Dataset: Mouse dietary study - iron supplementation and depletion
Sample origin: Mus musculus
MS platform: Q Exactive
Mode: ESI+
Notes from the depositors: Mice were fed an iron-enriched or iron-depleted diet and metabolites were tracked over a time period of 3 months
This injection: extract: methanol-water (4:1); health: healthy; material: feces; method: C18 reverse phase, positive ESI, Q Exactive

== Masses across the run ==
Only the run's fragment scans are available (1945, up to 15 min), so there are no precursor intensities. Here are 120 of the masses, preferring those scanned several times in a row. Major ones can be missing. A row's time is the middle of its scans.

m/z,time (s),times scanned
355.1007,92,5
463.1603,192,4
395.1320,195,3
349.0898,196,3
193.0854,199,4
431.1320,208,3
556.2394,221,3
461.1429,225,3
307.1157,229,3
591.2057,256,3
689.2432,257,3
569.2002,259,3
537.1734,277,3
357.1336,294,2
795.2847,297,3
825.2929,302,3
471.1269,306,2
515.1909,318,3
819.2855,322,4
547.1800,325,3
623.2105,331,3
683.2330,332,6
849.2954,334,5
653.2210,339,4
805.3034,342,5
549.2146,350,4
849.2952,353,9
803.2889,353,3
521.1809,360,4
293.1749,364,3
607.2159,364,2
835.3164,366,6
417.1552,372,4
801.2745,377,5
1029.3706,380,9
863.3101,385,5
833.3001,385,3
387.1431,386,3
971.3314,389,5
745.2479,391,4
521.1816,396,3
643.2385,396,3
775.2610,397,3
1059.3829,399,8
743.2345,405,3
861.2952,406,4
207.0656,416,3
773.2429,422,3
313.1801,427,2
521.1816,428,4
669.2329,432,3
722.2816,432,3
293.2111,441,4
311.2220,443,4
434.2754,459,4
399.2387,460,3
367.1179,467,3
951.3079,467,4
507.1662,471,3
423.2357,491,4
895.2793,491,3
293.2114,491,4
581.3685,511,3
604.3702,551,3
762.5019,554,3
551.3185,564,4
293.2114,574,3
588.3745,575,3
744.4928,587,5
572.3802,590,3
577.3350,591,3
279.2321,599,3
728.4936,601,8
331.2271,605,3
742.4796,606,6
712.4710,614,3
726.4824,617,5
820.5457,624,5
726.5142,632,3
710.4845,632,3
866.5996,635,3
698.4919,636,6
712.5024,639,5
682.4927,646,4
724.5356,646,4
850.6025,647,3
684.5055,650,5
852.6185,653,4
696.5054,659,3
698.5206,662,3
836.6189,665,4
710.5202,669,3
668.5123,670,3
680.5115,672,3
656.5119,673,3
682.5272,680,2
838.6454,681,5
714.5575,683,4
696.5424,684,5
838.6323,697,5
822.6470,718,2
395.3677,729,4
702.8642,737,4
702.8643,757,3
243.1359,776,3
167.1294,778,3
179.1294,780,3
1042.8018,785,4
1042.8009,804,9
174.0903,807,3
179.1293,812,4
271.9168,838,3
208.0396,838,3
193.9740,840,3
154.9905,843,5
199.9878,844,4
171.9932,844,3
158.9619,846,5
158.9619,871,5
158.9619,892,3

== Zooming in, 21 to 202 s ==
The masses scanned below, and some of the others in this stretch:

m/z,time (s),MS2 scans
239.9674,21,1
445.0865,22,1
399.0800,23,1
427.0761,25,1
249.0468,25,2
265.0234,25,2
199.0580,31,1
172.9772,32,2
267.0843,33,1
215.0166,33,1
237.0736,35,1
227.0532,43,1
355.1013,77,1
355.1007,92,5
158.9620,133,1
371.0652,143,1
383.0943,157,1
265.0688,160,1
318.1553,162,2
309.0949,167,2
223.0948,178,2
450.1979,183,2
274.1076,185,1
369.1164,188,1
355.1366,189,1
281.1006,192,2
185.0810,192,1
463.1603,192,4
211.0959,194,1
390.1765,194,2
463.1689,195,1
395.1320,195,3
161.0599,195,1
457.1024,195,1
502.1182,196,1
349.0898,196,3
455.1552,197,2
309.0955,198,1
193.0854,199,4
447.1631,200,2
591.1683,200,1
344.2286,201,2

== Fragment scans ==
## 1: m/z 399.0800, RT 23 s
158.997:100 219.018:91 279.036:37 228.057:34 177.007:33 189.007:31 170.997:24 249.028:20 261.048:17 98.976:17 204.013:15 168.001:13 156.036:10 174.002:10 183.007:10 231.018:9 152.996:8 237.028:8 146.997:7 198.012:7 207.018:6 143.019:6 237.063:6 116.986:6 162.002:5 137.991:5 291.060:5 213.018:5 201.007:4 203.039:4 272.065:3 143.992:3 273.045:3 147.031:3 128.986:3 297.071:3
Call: Reads as metal adduct ion. Confidence 0.83.

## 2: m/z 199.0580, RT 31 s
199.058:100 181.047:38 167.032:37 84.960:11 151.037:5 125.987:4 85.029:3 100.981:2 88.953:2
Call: Ion C7H12NaO5+, likely [M+Na]+ of C7H12O5; structure open. Confidence 0.80.
Assigned peaks: 85.029: C4H5O2+; 151.037: C6H8NaO3+ loss of CH4O2; 167.032: C6H8NaO4+ loss of CH4O; 181.047: C7H10NaO4+ loss of H2O; 199.058: precursor

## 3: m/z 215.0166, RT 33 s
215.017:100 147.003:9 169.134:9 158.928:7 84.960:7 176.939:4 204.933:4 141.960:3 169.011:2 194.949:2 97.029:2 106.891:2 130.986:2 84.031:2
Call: Tentative composition C6H8NaO7+. Another ion of the same compound would help confirm this.

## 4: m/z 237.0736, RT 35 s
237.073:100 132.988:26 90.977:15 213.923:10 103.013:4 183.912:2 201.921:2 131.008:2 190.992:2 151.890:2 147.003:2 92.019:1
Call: Tentative composition C10H14NaO5+. Another ion of the same compound would help confirm this.

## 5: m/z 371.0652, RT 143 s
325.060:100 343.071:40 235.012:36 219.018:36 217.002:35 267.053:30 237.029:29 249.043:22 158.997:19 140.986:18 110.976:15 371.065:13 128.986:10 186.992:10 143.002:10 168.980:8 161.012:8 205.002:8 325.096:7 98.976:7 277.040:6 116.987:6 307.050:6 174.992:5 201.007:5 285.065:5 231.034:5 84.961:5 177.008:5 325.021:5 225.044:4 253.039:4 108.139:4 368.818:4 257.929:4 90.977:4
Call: Reads as metal adduct ion. Confidence 0.85.

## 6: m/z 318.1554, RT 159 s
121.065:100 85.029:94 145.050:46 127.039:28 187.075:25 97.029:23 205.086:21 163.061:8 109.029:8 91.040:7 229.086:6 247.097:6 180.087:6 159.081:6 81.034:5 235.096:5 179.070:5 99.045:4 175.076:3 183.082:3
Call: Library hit: Salidroside; C14H20O7; [M+NH4]+; OCC1OC(OCCc2ccc(O)cc2)C(O)C(O)C1O. The spectrum does not separate it from 2-[4-(2-hydroxyethyl)phenoxy]-6-(hydroxymethyl)oxane-3,4,5-triol (OCCc1ccc(OC2OC(CO)C(O)C(O)C2O)cc1). Belongs to Organic oxygen compounds / Organooxygen compounds.
Assigned peaks: 85.029: C4H5O2+; 91.040: C3H7O3+; 97.029: C5H5O2+; 99.045: C5H7O2+; 109.029: C6H5O2+; 121.065: C8H9O+; 127.039: C6H7O3+; 145.050: C6H9O4+; 159.081: C11H11O+; 175.076: C11H11O2+; 187.075: C12H11O2+; 205.086: C12H13O3+; 229.086: C14H13O3+

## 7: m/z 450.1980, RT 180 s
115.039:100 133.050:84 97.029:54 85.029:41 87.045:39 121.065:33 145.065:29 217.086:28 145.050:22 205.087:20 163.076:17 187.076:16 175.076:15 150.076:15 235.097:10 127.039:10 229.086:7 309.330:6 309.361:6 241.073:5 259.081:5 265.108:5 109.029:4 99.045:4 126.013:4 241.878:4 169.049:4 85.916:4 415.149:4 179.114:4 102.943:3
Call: [M+NH4]+ of C19H28O11: osmanthuside H, OCC1(O)COC(OCC2OC(OCCc3ccc(O)cc3)C(O)C(O)C2O)C1O, or an isomer much like it. Confidence 0.91. Class: Phenols.
Assigned peaks: 85.029: C4H5O2+; 87.045: C4H7O2+; 97.029: C5H5O2+; 99.045: C5H7O2+; 109.029: C6H5O2+; 115.039: C5H7O3+; 121.065: C8H9O+; 127.039: C6H7O3+; 133.050: C5H9O4+; 145.050: C6H9O4+; 145.065: C10H9O+; 150.076: C5H12NO4+; 163.076: C10H11O2+; 175.076: C11H11O2+; 187.076: C12H11O2+; 205.087: C12H13O3+; 217.086: C13H13O3+; 229.086: C14H13O3+; 235.097: C13H15O4+; 259.081: C11H15O7+

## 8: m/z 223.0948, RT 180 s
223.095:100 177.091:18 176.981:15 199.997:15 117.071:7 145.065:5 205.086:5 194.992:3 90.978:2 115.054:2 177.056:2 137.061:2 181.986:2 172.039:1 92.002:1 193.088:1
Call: Neutral losses: H2O to 205.086. By mass alone: 145.065 C10H9O+, 115.054 C9H7+.

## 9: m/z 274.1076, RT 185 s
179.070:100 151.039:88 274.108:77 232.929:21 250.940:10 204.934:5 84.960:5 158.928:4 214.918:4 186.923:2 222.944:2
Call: Tentative composition C15H16NO4+. Another ion of the same compound would help confirm this. Confidence 0.72.
Assigned peaks: 151.039: C8H7O3+; 179.070: C10H11O3+ loss of C5H5NO; 274.108: precursor

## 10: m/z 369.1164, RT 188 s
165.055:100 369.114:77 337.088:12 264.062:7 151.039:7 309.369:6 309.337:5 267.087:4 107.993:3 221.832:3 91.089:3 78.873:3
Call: Formula candidates: C15H22NaO9+, score 0.13. By mass alone: 151.039 C8H7O3+.

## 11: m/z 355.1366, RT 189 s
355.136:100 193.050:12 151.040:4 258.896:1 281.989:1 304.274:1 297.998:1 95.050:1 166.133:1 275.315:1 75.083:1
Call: Tentative composition C15H24NaO8+. Confidence 0.58.
Assigned peaks: 95.050: C6H7O+; 151.040: C8H7O3+; 193.050: C10H9O4+; 355.136: precursor

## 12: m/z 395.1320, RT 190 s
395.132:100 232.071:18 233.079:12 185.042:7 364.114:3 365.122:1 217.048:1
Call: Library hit: Syringin; C17H24O9; [M+Na]+; COc1cc(C=CCO)cc(OC)c1OC1OC(CO)C(O)C(O)C1O. Regioisomers cannot be ruled out by MS2. Class: Organic oxygen compounds > Organooxygen compounds.
Assigned peaks: 185.042: C6H10NaO5+; 217.048: C10H10NaO4+; 232.071: C11H13NaO4+•; 233.079: C11H14NaO4+; 364.114: C16H21NaO8+•; 365.122: C16H22NaO8+ loss of CH2O; 395.132: precursor

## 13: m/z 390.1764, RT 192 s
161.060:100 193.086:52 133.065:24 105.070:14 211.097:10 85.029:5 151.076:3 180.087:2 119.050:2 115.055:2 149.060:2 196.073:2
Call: Elutes with scan 12, and together they fit one molecule, C17H24O9, as [M+Na]+ there and [M+NH4]+ here. [M+NH4]+ of Syringin (C17H24O9); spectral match. COc1cc(C=CCO)cc(OC)c1OC1OC(CO)C(O)C(O)C1O No standard was run, so an isomer is possible. Class: Organic oxygen compounds / Organooxygen compounds.
Assigned peaks: 85.029: C4H5O2+; 105.070: C8H9+; 115.055: C9H7+; 119.050: C8H7O+; 133.065: C9H9O+; 149.060: C9H9O2+; 151.076: C9H11O2+; 161.060: C10H9O2+; 193.086: C11H13O3+; 211.097: C11H15O4+

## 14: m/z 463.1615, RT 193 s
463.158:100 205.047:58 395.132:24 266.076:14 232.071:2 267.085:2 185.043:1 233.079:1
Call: Not annotated.

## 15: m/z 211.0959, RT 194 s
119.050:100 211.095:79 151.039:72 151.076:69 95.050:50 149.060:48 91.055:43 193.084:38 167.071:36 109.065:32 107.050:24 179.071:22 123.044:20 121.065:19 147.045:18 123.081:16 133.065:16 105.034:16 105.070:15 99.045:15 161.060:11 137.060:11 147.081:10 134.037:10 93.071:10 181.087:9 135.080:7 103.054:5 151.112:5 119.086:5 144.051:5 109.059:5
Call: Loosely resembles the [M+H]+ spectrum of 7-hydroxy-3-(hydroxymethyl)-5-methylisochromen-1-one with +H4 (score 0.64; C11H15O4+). Neutral losses: CH4O to 179.071, C2H4O2 to 151.076. By mass alone: 135.080 C9H11O+, 123.081 C8H11O+, 123.044 C7H7O2+, 121.065 C8H9O+, 119.086 C9H11+, 109.065 C7H9O+, 107.050 C7H7O+, 105.070 C8H9+, 103.054 C8H7+, 99.045 C5H7O2+, 95.050 C6H7O+, 93.071 C7H9+, 91.055 C7H7+.

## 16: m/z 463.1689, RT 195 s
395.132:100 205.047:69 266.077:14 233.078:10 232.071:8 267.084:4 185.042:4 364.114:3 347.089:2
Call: Formula candidates: C20H28N2NaO9+, score 0.39.

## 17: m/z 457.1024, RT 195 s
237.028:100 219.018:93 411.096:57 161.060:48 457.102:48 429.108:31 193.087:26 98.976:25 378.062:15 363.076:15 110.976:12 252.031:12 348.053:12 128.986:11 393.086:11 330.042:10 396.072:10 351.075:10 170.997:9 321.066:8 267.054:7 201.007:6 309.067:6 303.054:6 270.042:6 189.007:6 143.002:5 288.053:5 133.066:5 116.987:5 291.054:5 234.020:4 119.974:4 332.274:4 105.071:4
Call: Reads as metal adduct ion. Confidence 0.77.

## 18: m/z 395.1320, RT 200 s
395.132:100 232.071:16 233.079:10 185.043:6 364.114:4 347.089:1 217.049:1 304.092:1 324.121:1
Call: Level 2: Syringin | C17H24O9 | [M+Na]+ | COc1cc(C=CCO)cc(OC)c1OC1OC(CO)C(O)C(O)C1O Isomers are not excluded. Class: Organooxygen compounds.
Assigned peaks: 185.043: C6H10NaO5+; 217.049: C10H10NaO4+; 232.071: C11H13NaO4+•; 233.079: C11H14NaO4+; 364.114: C16H21NaO8+•; 395.132: precursor

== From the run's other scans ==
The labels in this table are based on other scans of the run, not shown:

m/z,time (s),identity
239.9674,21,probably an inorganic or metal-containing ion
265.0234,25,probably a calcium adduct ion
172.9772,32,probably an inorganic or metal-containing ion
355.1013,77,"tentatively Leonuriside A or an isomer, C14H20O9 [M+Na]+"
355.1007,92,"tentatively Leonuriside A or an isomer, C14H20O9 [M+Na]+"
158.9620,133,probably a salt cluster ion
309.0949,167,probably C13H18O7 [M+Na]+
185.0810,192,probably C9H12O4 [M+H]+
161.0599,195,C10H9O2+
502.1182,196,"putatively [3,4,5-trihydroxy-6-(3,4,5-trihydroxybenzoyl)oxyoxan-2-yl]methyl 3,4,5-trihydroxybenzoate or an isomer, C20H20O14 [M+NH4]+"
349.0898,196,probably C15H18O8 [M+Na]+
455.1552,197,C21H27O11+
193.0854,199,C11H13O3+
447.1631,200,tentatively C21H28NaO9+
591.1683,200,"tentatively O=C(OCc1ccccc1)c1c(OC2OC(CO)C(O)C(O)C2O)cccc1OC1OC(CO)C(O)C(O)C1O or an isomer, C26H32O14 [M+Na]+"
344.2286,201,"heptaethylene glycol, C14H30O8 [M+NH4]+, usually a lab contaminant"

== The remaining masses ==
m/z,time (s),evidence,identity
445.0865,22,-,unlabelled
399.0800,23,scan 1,probably a metal adduct ion
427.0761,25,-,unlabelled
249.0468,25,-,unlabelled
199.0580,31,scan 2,probably C7H12O5 [M+Na]+
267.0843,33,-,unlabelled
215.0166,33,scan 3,tentatively C6H8NaO7+
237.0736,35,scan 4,tentatively C10H14NaO5+
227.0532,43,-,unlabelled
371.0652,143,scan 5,probably a metal adduct ion
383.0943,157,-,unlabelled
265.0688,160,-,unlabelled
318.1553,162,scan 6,"putatively Salidroside or an isomer, C14H20O7 [M+NH4]+"
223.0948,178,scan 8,unlabelled
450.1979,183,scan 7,"osmanthuside H or an isomer, C19H28O11 [M+NH4]+"
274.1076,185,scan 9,tentatively C15H16NO4+
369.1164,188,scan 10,unlabelled
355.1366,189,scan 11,tentatively C15H24NaO8+
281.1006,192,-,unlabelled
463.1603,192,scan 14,unlabelled
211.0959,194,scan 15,unlabelled
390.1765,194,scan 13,"putatively Syringin or an isomer, C17H24O9 [M+NH4]+"
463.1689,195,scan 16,unlabelled
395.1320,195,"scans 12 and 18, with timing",probably [M+Na]+ of the molecule that gives 390.1765 (putatively Syringin or an isomer)
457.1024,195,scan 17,probably a metal adduct ion
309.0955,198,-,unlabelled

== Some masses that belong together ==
- At 194 s, 2 masses probably come from one molecule, putatively Syringin or an isomer (C17H24O9): 390.1765 [M+NH4]+ and 395.1320 [M+Na]+.